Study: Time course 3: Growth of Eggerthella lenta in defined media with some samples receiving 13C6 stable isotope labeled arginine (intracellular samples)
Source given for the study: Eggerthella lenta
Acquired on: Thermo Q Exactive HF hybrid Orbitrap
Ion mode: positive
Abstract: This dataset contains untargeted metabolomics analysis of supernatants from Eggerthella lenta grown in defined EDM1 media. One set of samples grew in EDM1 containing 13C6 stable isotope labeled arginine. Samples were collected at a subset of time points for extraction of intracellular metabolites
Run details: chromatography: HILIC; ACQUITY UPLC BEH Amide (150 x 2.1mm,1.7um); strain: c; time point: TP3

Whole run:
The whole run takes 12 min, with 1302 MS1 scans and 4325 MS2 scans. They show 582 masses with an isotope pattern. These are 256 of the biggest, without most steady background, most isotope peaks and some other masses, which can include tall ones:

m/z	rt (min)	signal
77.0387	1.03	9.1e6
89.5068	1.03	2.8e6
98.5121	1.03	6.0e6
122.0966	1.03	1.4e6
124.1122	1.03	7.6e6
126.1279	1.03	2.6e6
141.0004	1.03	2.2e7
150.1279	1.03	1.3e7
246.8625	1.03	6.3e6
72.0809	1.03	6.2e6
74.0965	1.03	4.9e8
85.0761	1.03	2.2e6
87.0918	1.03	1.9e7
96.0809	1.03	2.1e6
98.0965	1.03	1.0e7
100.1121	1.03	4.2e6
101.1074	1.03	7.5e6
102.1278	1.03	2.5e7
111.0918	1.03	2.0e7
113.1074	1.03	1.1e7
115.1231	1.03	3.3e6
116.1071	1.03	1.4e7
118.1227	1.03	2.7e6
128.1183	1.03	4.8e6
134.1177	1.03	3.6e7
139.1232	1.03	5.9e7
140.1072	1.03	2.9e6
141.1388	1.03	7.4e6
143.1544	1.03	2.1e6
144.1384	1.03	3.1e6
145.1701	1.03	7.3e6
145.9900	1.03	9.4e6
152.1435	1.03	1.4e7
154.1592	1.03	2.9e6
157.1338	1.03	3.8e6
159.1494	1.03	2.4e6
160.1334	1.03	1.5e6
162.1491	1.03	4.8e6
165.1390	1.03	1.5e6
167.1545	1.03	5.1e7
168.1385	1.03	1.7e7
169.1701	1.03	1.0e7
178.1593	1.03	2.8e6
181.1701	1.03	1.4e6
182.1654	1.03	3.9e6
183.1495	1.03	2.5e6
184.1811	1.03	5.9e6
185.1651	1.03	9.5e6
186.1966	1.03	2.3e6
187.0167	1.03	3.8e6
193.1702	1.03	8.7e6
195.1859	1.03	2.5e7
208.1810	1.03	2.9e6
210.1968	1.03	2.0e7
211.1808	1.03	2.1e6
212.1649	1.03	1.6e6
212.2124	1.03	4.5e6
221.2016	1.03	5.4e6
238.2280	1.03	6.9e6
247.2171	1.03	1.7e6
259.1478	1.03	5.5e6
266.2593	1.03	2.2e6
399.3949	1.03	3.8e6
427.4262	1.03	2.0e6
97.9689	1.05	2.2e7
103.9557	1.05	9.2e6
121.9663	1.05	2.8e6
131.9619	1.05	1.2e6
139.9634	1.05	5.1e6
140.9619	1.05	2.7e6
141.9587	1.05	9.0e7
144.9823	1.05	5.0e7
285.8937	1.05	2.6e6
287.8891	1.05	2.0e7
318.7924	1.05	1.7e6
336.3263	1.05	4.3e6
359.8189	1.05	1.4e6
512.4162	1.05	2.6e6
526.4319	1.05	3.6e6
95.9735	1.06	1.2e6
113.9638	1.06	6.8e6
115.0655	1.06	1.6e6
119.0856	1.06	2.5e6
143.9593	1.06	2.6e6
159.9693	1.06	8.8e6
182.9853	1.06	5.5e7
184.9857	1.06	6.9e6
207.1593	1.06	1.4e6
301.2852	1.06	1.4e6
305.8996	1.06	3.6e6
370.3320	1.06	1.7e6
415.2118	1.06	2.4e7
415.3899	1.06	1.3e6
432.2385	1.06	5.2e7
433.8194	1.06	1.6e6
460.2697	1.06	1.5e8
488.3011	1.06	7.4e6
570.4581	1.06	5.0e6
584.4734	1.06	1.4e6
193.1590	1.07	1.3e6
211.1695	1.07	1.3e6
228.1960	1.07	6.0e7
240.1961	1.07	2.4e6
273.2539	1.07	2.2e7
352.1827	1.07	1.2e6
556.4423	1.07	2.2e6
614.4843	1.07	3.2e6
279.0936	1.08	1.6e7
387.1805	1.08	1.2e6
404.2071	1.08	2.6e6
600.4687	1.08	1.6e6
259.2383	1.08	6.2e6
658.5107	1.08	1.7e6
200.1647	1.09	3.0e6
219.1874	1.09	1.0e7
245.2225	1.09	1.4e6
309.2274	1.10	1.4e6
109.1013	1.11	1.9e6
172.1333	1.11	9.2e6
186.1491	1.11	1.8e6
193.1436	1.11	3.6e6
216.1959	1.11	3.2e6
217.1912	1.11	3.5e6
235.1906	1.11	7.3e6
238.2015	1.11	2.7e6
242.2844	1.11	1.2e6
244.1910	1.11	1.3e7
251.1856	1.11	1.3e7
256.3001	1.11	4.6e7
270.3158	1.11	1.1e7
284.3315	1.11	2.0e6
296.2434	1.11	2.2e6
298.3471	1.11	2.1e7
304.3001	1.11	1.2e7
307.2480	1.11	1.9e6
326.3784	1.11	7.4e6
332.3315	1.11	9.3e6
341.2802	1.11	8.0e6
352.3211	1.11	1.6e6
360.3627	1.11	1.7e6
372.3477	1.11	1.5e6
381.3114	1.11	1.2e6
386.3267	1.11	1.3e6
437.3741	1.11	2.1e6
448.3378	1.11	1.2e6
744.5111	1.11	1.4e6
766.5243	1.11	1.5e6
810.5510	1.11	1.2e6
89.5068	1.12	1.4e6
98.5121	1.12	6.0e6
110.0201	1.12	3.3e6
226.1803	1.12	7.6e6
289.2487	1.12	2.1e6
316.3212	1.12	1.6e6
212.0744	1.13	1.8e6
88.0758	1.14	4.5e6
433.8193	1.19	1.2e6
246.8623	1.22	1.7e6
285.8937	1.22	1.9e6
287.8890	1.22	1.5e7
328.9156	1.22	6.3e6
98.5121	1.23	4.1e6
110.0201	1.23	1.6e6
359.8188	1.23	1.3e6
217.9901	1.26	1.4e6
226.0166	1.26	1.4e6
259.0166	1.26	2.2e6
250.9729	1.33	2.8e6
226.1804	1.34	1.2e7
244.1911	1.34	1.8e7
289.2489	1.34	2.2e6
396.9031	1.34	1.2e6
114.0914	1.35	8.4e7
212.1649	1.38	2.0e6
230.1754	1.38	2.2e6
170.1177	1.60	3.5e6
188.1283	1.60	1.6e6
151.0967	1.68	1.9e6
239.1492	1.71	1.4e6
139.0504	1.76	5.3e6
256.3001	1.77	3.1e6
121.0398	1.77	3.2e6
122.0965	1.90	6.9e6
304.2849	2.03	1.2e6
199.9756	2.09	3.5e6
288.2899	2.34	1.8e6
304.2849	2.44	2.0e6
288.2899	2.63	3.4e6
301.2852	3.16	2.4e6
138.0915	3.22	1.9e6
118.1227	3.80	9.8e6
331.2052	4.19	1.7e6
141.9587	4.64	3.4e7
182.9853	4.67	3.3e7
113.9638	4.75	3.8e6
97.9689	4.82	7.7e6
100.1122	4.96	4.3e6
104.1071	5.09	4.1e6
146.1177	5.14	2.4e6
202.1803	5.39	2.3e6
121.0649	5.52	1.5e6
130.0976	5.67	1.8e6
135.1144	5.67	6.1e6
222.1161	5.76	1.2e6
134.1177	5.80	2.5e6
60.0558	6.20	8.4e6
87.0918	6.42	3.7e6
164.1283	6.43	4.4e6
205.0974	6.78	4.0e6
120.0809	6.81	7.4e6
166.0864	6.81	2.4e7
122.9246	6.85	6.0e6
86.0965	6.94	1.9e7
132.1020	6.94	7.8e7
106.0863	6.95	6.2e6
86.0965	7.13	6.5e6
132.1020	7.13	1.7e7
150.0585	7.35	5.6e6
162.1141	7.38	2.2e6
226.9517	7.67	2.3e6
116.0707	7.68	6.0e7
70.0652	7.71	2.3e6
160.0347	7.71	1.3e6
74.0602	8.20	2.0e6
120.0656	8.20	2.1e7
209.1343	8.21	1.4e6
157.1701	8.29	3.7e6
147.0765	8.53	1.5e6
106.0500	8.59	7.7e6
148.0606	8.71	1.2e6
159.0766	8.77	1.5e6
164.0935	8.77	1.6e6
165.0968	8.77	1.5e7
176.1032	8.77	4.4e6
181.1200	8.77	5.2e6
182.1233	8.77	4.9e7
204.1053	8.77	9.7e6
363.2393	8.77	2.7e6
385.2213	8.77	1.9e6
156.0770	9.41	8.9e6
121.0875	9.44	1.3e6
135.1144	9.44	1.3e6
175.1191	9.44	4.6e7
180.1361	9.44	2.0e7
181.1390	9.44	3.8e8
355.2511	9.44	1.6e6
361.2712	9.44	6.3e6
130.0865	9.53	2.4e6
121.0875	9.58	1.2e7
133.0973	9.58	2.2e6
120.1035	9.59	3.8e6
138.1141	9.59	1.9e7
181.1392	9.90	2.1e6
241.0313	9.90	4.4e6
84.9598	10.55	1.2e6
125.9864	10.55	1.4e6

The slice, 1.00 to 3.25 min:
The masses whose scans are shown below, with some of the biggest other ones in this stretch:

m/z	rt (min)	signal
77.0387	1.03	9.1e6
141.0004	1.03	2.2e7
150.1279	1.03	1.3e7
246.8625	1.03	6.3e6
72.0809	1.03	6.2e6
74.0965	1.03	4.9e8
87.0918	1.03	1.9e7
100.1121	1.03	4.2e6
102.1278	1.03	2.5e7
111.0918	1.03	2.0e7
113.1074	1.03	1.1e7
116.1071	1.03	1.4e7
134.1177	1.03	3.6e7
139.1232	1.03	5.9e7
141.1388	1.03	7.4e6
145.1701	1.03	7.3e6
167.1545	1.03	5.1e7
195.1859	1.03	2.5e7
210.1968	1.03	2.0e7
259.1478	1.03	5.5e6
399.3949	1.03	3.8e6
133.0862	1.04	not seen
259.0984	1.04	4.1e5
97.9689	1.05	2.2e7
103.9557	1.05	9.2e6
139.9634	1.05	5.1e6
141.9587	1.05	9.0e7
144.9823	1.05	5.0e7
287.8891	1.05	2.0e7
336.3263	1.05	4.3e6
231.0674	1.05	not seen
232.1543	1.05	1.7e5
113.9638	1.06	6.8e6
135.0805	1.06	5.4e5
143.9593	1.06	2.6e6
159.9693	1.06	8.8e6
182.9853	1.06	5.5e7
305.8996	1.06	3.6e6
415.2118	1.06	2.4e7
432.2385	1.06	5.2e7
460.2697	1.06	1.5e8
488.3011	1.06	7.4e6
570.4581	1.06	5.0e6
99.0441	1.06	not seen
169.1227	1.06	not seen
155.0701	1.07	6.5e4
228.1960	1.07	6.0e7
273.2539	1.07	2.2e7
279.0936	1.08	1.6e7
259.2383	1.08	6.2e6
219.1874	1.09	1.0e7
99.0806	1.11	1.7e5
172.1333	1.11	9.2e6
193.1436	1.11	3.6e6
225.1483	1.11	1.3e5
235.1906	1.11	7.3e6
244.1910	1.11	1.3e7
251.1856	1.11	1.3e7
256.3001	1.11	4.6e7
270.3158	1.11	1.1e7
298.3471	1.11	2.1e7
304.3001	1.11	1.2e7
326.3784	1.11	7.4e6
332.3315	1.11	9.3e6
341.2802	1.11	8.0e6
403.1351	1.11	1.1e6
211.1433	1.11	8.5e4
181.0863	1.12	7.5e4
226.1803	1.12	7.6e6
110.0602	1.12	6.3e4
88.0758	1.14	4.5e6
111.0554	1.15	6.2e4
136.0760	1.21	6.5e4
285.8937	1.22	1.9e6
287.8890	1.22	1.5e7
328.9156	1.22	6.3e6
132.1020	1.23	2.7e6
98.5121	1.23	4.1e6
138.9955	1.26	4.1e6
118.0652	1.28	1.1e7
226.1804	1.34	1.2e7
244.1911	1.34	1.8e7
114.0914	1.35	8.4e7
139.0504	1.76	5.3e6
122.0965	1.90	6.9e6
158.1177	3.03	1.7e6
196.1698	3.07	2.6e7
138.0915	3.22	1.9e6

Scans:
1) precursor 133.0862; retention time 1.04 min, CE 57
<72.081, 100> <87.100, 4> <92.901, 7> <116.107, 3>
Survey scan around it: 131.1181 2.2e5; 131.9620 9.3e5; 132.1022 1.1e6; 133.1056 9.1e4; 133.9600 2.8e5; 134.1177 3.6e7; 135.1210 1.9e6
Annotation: Ion C6H13O3+, likely [M+H]+ of C6H12O3; structure open. Some main peaks are unassigned, so the spectrum may be mixed.

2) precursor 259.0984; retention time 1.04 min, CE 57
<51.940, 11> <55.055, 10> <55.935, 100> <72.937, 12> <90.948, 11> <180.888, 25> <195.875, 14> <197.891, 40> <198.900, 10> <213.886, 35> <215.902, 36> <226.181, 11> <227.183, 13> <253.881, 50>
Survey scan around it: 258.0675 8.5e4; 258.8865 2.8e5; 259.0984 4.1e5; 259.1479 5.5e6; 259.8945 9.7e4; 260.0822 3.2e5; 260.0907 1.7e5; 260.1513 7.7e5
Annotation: Low-mass fragments fit 55.055 C4H7+. No formula scored well. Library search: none. The spectrum may be mixed.

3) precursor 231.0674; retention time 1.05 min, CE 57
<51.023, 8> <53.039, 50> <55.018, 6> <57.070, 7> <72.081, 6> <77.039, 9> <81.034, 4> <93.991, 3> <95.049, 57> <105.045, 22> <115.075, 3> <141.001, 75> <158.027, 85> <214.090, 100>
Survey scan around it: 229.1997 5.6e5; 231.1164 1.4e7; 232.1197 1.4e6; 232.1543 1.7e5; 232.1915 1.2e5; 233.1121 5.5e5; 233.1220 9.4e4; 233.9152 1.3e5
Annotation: Low-mass fragments fit 105.045 C6H5N2+, 95.049 C6H7O+, 77.039 C6H5+, 57.070 C4H9+, 55.018 C3H3O+, 53.039 C4H5+, 51.023 C4H3+. No formula scored well. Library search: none.

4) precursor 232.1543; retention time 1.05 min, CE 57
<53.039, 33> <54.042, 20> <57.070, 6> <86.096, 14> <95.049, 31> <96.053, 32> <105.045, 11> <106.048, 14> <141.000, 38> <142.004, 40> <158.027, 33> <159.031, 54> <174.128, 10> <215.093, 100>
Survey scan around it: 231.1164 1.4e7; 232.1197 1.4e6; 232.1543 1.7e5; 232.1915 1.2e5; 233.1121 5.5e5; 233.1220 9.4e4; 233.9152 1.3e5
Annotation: Tentative composition C11H22NO4+. This scan alone may not settle the call. Some main peaks are unassigned, so the spectrum may be mixed. The spectrum may be mixed.

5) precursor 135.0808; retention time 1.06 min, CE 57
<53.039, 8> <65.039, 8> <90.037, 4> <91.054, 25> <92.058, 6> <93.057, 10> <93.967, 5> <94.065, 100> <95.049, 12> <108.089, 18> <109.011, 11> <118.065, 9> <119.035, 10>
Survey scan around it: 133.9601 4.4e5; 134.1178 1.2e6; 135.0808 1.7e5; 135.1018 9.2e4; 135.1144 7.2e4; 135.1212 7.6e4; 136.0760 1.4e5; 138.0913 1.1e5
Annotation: Ion C9H11O+, likely [M+H]+ of C9H10O; structure open. Some main peaks are unassigned, so the spectrum may be mixed. The spectrum may be mixed.

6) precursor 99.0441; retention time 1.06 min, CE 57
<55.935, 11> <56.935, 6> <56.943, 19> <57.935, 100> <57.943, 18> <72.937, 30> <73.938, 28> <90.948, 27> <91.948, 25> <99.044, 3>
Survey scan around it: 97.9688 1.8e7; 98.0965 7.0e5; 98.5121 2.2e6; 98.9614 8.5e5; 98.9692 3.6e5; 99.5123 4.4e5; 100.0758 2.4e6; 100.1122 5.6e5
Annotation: Likely inorganic or metal-containing ion.

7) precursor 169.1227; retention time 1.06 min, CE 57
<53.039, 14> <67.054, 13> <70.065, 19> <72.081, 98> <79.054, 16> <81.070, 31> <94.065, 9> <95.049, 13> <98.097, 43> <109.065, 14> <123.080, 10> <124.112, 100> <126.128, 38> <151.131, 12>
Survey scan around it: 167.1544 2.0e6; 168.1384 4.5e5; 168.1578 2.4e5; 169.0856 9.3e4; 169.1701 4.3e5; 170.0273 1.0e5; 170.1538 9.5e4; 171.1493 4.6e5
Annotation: Low-mass fragments fit 124.112 C8H14N+, 123.080 C8H11O+, 109.065 C7H9O+, 98.097 C6H12N+, 95.049 C6H7O+, 94.065 C6H8N+, 81.070 C6H9+, 79.054 C6H7+, 67.054 C5H7+, 53.039 C4H5+. No formula scored well. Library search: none.

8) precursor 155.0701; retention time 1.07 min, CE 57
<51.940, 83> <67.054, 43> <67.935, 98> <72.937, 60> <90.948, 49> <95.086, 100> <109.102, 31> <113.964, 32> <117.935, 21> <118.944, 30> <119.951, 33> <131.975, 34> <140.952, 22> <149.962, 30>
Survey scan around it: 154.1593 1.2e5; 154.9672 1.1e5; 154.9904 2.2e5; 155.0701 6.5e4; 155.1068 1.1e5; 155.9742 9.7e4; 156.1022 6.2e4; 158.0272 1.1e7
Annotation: Low-mass fragments fit 95.086 C7H11+, 67.054 C5H7+. No formula scored well. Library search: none. The spectrum may be mixed.

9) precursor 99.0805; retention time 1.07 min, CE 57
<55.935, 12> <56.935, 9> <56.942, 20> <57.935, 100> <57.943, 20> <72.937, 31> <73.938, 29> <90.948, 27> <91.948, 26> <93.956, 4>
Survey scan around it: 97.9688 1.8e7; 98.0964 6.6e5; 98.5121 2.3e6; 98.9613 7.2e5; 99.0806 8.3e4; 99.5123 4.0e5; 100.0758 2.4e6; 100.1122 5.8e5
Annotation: Likely inorganic or metal-containing ion. The spectrum may be mixed.

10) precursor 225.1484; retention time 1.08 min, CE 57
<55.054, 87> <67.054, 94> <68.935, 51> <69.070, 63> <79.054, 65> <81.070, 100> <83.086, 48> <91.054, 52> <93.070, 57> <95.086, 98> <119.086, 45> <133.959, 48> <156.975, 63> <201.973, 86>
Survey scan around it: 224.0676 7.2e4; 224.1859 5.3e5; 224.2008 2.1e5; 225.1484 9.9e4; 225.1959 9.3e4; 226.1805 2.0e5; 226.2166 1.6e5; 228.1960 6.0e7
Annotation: Tentative composition C13H21O3+.
Peaks:
119.086 C9H11+ loss of C4H10O3
95.086 C7H11+ loss of C6H10O3
93.070 C7H9+ loss of C6H12O3
91.054 C7H7+ loss of C6H14O3
83.086 C6H11+ loss of C7H10O3
81.070 C6H9+ loss of C7H12O3
79.054 C6H7+ loss of C7H14O3
69.070 C5H9+ loss of C8H12O3
67.054 C5H7+ loss of C8H14O3
55.054 C4H7+ loss of C9H14O3

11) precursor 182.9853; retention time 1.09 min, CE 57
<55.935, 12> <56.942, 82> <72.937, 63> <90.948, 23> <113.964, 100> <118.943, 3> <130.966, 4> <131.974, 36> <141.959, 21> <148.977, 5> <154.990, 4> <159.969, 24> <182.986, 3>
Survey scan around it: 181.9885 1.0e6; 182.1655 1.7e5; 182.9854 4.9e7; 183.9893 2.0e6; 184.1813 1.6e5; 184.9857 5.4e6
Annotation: Likely inorganic or metal-containing ion.

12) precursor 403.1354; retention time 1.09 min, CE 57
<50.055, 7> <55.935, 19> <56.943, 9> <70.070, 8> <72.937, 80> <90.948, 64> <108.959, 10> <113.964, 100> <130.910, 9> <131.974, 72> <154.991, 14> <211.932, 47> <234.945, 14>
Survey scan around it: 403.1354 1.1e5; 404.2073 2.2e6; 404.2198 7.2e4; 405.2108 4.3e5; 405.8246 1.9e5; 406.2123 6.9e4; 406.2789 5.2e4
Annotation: Likely iron adduct ion: FeC16H31N2O4S+.

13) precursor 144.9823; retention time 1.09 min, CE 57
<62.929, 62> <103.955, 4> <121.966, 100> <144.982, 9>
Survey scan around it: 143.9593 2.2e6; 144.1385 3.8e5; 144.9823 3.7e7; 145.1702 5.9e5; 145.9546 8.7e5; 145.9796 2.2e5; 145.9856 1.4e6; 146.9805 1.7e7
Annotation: Likely inorganic or metal-containing ion.

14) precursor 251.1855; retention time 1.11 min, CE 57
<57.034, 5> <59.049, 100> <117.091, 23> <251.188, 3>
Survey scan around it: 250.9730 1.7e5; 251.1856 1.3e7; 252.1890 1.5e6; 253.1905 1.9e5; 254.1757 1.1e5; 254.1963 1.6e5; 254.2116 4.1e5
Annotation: [M+H]+ of C12H26O5; best candidate, uncertain: Tetrapropylene glycol, CC(O)COC(C)COC(C)COC(C)CO. Likely class: Organooxygen compounds.
Chance of each structure for C12H26O5 [M+H]+:
0.53 Tetrapropylene glycol, CC(O)COC(C)COC(C)COC(C)CO
0.07 CC(O)COCC(C)OC(C)COCC(C)O
0.06 1-[2-[2-(2-hydroxypropoxy)propoxy]propoxy]propan-2-ol, CC(O)COCC(C)OCC(C)OCC(C)O
0.04 3-[3-[3-(3-hydroxypropoxy)propoxy]propoxy]propan-1-ol, OCCCOCCCOCCCOCCCO
0.30 not listed
Peaks:
251.188 C12H27O5+ (precursor)
117.091 C6H13O2+ loss of C6H14O3
59.049 C3H7O+ loss of C9H20O4
57.034 C3H5O+

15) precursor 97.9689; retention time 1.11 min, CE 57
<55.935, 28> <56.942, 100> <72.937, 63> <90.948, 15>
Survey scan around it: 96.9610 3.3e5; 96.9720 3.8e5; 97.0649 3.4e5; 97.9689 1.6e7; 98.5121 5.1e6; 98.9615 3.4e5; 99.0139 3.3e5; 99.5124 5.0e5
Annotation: Likely inorganic or metal-containing ion.

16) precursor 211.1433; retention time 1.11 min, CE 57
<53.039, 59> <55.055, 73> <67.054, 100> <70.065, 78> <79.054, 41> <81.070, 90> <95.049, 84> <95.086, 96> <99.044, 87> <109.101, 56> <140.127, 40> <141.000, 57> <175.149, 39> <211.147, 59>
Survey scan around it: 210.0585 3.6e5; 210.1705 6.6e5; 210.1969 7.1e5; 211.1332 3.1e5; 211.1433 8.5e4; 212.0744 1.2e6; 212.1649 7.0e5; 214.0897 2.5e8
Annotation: Low-mass fragments fit 109.101 C8H13+, 99.044 C5H7O2+, 95.086 C7H11+, 95.049 C6H7O+, 81.070 C6H9+, 79.054 C6H7+, 70.065 C4H8N+, 67.054 C5H7+, 55.055 C4H7+, 53.039 C4H5+. Possible markers: 70.065 (proline immonium). No formula scored well. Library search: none. The spectrum may be mixed.

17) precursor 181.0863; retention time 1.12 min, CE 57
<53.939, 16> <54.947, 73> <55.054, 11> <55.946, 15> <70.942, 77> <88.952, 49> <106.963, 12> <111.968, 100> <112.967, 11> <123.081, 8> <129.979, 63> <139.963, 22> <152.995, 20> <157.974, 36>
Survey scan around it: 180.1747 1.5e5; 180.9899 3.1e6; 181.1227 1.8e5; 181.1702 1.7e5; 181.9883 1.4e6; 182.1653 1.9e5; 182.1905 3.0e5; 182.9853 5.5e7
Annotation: Tentative composition C10H13O3+. The call may need more than this one scan. Some main peaks are unassigned, so the spectrum may be mixed. The spectrum may be mixed.

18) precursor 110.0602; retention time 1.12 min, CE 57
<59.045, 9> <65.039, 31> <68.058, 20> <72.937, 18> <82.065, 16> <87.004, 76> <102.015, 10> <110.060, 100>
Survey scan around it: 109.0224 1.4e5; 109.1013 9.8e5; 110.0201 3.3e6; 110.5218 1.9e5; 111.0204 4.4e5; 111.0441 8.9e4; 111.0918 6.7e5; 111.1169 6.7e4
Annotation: Ion C6H8NO+, likely [M+H]+ of C6H7NO; structure open. The spectrum may be mixed.

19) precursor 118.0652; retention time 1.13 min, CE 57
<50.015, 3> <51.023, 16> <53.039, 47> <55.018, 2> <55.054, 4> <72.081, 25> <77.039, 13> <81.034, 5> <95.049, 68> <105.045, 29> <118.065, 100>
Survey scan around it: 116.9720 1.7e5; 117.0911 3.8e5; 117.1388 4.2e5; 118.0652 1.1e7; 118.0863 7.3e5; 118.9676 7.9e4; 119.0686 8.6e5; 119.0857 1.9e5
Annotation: The ion is C8H8N+.

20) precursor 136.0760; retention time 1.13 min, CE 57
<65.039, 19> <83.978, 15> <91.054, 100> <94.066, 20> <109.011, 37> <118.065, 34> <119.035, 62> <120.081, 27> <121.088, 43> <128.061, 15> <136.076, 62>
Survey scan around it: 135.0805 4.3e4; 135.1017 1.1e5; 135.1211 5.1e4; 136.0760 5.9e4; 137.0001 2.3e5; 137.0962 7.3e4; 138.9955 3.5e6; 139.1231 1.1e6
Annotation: The ion is C8H10NO+.

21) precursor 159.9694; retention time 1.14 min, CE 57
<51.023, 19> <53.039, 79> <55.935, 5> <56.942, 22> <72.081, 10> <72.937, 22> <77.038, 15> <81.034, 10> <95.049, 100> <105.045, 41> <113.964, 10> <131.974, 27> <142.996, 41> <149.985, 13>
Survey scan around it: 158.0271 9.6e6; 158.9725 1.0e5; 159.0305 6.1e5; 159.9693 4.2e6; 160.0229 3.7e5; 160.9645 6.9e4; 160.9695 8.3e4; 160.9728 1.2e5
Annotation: Likely iron adduct ion: FeC3H6NO3+. This scan alone may not settle the call.

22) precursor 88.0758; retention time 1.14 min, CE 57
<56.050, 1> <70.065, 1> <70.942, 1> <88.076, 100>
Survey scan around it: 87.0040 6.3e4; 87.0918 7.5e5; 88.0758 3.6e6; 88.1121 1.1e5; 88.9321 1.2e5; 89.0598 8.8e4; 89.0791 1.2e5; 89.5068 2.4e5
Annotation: Ion C4H10NO+, likely [M+H]+ of C4H9NO; structure open.
Chance of each structure for C4H9NO [M+H]+:
0.26 2-(1-Aziridinyl)ethanol, OCCN1CC1
0.05 3-ethylaziridin-2-ol, CCC1NC1O
0.03 butanal oxime, CCCC=NO
0.66 not listed
Peaks:
88.076 C4H10NO+ (precursor)
70.065 C4H8N+ loss of H2O
56.050 C3H6N+ loss of CH4O

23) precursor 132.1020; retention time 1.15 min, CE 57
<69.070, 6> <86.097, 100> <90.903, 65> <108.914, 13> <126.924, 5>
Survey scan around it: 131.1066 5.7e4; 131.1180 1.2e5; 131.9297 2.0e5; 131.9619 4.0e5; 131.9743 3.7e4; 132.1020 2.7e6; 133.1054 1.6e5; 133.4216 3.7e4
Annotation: [M+H]+ of C6H13NO2; a weak lead is Leucine, CC(C)CC(N)C(=O)O or something close to it.
Peaks:
86.097 C5H12N+ loss of CH2O2
69.070 C5H9+ loss of CH5NO2

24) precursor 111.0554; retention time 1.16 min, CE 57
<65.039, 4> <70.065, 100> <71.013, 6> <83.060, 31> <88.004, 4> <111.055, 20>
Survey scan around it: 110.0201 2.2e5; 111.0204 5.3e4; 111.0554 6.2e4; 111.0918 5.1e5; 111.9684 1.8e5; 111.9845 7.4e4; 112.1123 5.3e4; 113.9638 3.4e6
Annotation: Ion C5H7N2O+, likely [M+H]+ of C5H6N2O; structure open. The spectrum may be mixed.

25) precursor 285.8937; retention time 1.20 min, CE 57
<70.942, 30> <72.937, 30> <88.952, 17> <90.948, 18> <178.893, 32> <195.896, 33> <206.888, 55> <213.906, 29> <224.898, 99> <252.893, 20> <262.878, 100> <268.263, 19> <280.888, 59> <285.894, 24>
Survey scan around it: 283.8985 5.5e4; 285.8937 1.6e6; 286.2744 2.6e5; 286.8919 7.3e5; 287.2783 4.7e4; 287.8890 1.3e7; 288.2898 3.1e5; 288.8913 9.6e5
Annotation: Likely inorganic or metal-containing ion.

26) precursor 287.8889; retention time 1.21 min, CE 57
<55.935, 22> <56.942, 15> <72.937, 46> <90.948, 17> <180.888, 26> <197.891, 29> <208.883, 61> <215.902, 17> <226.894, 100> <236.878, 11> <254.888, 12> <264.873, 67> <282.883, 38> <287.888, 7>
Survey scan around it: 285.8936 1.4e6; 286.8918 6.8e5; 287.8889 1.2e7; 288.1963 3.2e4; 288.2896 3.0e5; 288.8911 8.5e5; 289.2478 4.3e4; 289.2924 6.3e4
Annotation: Likely inorganic or metal-containing ion.

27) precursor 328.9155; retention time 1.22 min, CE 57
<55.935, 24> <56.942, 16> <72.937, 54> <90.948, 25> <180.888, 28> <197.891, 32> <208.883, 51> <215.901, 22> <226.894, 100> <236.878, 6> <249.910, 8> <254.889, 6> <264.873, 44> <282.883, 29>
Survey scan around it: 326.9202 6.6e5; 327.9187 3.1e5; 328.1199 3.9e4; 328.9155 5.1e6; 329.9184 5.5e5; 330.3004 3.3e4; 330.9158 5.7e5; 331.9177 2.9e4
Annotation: Likely inorganic or metal-containing ion.

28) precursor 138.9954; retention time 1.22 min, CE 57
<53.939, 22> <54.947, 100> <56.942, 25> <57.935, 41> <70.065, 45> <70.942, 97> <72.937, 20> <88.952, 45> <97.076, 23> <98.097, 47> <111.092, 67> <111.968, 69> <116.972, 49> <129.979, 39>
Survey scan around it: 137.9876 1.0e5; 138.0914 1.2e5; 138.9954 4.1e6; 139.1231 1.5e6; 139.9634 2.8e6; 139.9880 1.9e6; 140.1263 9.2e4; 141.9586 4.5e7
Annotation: Likely inorganic or metal-containing ion.

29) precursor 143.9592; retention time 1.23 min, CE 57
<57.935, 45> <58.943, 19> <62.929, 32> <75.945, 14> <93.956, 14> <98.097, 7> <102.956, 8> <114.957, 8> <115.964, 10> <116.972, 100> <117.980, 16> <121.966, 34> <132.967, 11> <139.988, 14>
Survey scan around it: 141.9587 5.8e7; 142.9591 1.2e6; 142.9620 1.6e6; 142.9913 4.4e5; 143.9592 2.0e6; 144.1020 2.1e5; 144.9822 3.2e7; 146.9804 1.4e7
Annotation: Likely inorganic or metal-containing ion.

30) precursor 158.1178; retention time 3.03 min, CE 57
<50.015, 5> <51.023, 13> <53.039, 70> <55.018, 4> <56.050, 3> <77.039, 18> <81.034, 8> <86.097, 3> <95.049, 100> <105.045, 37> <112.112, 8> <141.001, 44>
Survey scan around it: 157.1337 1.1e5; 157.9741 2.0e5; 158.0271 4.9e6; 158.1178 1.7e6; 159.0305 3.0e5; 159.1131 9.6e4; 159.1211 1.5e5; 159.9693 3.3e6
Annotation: The ion is C8H16NO2+.
Peaks:
112.112 C7H14N+ loss of CH2O2
95.049 C6H7O+
81.034 C5H5O+
77.039 C6H5+
55.018 C3H3O+ loss of C5H13NO
53.039 C4H5+ loss of C4H11NO2
51.023 C4H3+

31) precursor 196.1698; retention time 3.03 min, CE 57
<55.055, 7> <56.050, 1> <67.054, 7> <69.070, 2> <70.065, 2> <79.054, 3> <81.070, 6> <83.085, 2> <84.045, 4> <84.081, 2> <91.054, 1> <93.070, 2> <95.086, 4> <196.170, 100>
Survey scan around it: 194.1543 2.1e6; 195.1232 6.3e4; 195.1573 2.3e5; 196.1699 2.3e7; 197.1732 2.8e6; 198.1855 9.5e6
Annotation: Ion C12H22NO+, likely [M+H]+ of C12H21NO; structure open.
Chance of each structure for C12H21NO [M+H]+:
0.16 5-[(E)-oct-1-enyl]pyrrolidin-2-one, CCCCCCC=CC1CCC(=O)N1
0.84 not listed
Peaks:
196.170 C12H22NO+ (precursor)
95.086 C7H11+ loss of C5H11NO
93.070 C7H9+ loss of C5H13NO
91.054 C7H7+
84.081 C5H10N+ loss of C7H12O
84.045 C4H6NO+ loss of C8H16
83.085 C6H11+ loss of C6H11NO
81.070 C6H9+ loss of C6H13NO
79.054 C6H7+ loss of C6H15NO
70.065 C4H8N+ loss of C8H14O
69.070 C5H9+ loss of C7H13NO
67.054 C5H7+ loss of C7H15NO
56.050 C3H6N+ loss of C9H16O
55.055 C4H7+ loss of C8H15NO

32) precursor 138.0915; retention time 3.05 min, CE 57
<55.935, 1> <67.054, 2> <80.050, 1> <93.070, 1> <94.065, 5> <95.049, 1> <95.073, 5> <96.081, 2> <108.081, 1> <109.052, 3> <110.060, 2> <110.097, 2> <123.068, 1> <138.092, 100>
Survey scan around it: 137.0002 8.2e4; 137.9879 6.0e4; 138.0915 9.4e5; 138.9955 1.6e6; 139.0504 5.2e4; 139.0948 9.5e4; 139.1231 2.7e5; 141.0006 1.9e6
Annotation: Ion C8H12NO+, likely [M+H]+ of C8H11NO; structure open.
Peaks:
138.092 C8H12NO+ (precursor)
123.068 C7H9NO+•
110.097 C7H12N+ loss of CO
110.060 C6H8NO+ loss of C2H4
109.052 C6H7NO+•
108.081 C7H10N+ loss of CH2O
96.081 C6H10N+ loss of C2H2O
95.049 C6H7O+ loss of C2H5N
94.065 C6H8N+ loss of C2H4O
93.070 C7H9+ loss of CH3NO
80.050 C5H6N+ loss of C3H6O
67.054 C5H7+ loss of C3H5NO

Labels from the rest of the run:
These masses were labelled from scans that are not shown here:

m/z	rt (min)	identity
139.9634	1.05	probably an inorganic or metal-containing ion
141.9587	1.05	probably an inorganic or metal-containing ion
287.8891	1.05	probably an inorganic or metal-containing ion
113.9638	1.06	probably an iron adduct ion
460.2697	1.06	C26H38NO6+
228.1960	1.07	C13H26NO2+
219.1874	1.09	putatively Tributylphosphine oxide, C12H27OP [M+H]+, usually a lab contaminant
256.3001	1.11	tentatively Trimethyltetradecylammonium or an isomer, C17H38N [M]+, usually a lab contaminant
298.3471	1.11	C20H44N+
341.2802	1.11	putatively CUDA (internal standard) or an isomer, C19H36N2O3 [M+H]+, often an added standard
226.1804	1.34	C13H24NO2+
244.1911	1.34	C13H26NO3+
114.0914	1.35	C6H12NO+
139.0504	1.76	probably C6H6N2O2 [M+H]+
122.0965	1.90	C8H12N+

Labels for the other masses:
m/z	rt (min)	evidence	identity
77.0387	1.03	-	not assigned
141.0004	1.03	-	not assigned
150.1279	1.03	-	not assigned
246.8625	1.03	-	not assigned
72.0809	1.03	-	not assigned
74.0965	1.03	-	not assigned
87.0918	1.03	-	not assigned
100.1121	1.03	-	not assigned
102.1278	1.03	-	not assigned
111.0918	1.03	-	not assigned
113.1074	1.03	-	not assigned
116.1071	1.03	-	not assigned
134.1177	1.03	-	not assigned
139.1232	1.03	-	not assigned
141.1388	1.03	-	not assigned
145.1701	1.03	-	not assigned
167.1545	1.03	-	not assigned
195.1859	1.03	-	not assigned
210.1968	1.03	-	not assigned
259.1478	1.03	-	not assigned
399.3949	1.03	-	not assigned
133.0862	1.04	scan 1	probably C6H12O3 [M+H]+ (the spectrum may be mixed) (not in the survey scan, so doubtful)
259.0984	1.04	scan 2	not assigned
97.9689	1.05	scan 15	probably an inorganic or metal-containing ion
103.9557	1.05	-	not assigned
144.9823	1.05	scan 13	probably an inorganic or metal-containing ion
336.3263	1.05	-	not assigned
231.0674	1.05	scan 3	not assigned
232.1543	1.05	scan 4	tentatively C11H22NO4+ (the spectrum may be mixed)
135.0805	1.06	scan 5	probably C9H10O [M+H]+ (the spectrum may be mixed)
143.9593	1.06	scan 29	probably an inorganic or metal-containing ion
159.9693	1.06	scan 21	probably an iron adduct ion
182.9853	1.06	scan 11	probably an inorganic or metal-containing ion
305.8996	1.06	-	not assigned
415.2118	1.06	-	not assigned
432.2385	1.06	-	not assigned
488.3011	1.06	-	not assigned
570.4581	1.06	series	likely a PEG-type polymer or detergent, one of a series with steps of C2H4O
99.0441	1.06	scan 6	probably an inorganic or metal-containing ion (not in the survey scan, so doubtful)
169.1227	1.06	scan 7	not assigned
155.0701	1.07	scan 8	not assigned
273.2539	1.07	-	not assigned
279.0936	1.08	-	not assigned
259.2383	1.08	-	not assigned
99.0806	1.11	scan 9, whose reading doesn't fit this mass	not assigned
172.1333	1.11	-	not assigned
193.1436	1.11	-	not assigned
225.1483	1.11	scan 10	tentatively C13H21O3+
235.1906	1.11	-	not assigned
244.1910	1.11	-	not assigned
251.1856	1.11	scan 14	tentatively Tetrapropylene glycol, C12H26O5 [M+H]+, usually a lab contaminant
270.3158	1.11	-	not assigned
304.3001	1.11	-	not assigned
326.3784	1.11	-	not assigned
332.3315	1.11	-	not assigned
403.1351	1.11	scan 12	probably an iron adduct ion
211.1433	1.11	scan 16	not assigned
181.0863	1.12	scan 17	tentatively C10H13O3+ (the spectrum may be mixed)
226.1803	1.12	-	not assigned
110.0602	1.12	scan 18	probably C6H7NO [M+H]+ (the spectrum may be mixed)
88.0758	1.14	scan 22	probably C4H9NO [M+H]+
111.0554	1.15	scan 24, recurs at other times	probably C5H6N2O [M+H]+ (the spectrum may be mixed) (perhaps background, or a peak's tail)
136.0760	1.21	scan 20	probably C8H10NO+
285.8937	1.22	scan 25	probably an inorganic or metal-containing ion
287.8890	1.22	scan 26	probably an inorganic or metal-containing ion
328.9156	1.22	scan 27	probably an inorganic or metal-containing ion
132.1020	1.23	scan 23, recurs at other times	tentatively Leucine or an isomer, C6H13NO2 [M+H]+ (perhaps background, or a peak's tail)
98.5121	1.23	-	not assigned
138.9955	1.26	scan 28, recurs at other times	probably an inorganic or metal-containing ion (perhaps background, or a peak's tail)
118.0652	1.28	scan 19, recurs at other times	probably C8H8N+ (perhaps background, or a peak's tail)
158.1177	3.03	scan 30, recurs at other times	C8H16NO2+ (perhaps background, or a peak's tail)
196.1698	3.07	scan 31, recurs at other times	probably C12H21NO [M+H]+ (perhaps background, or a peak's tail)
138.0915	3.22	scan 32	probably C8H11NO [M+H]+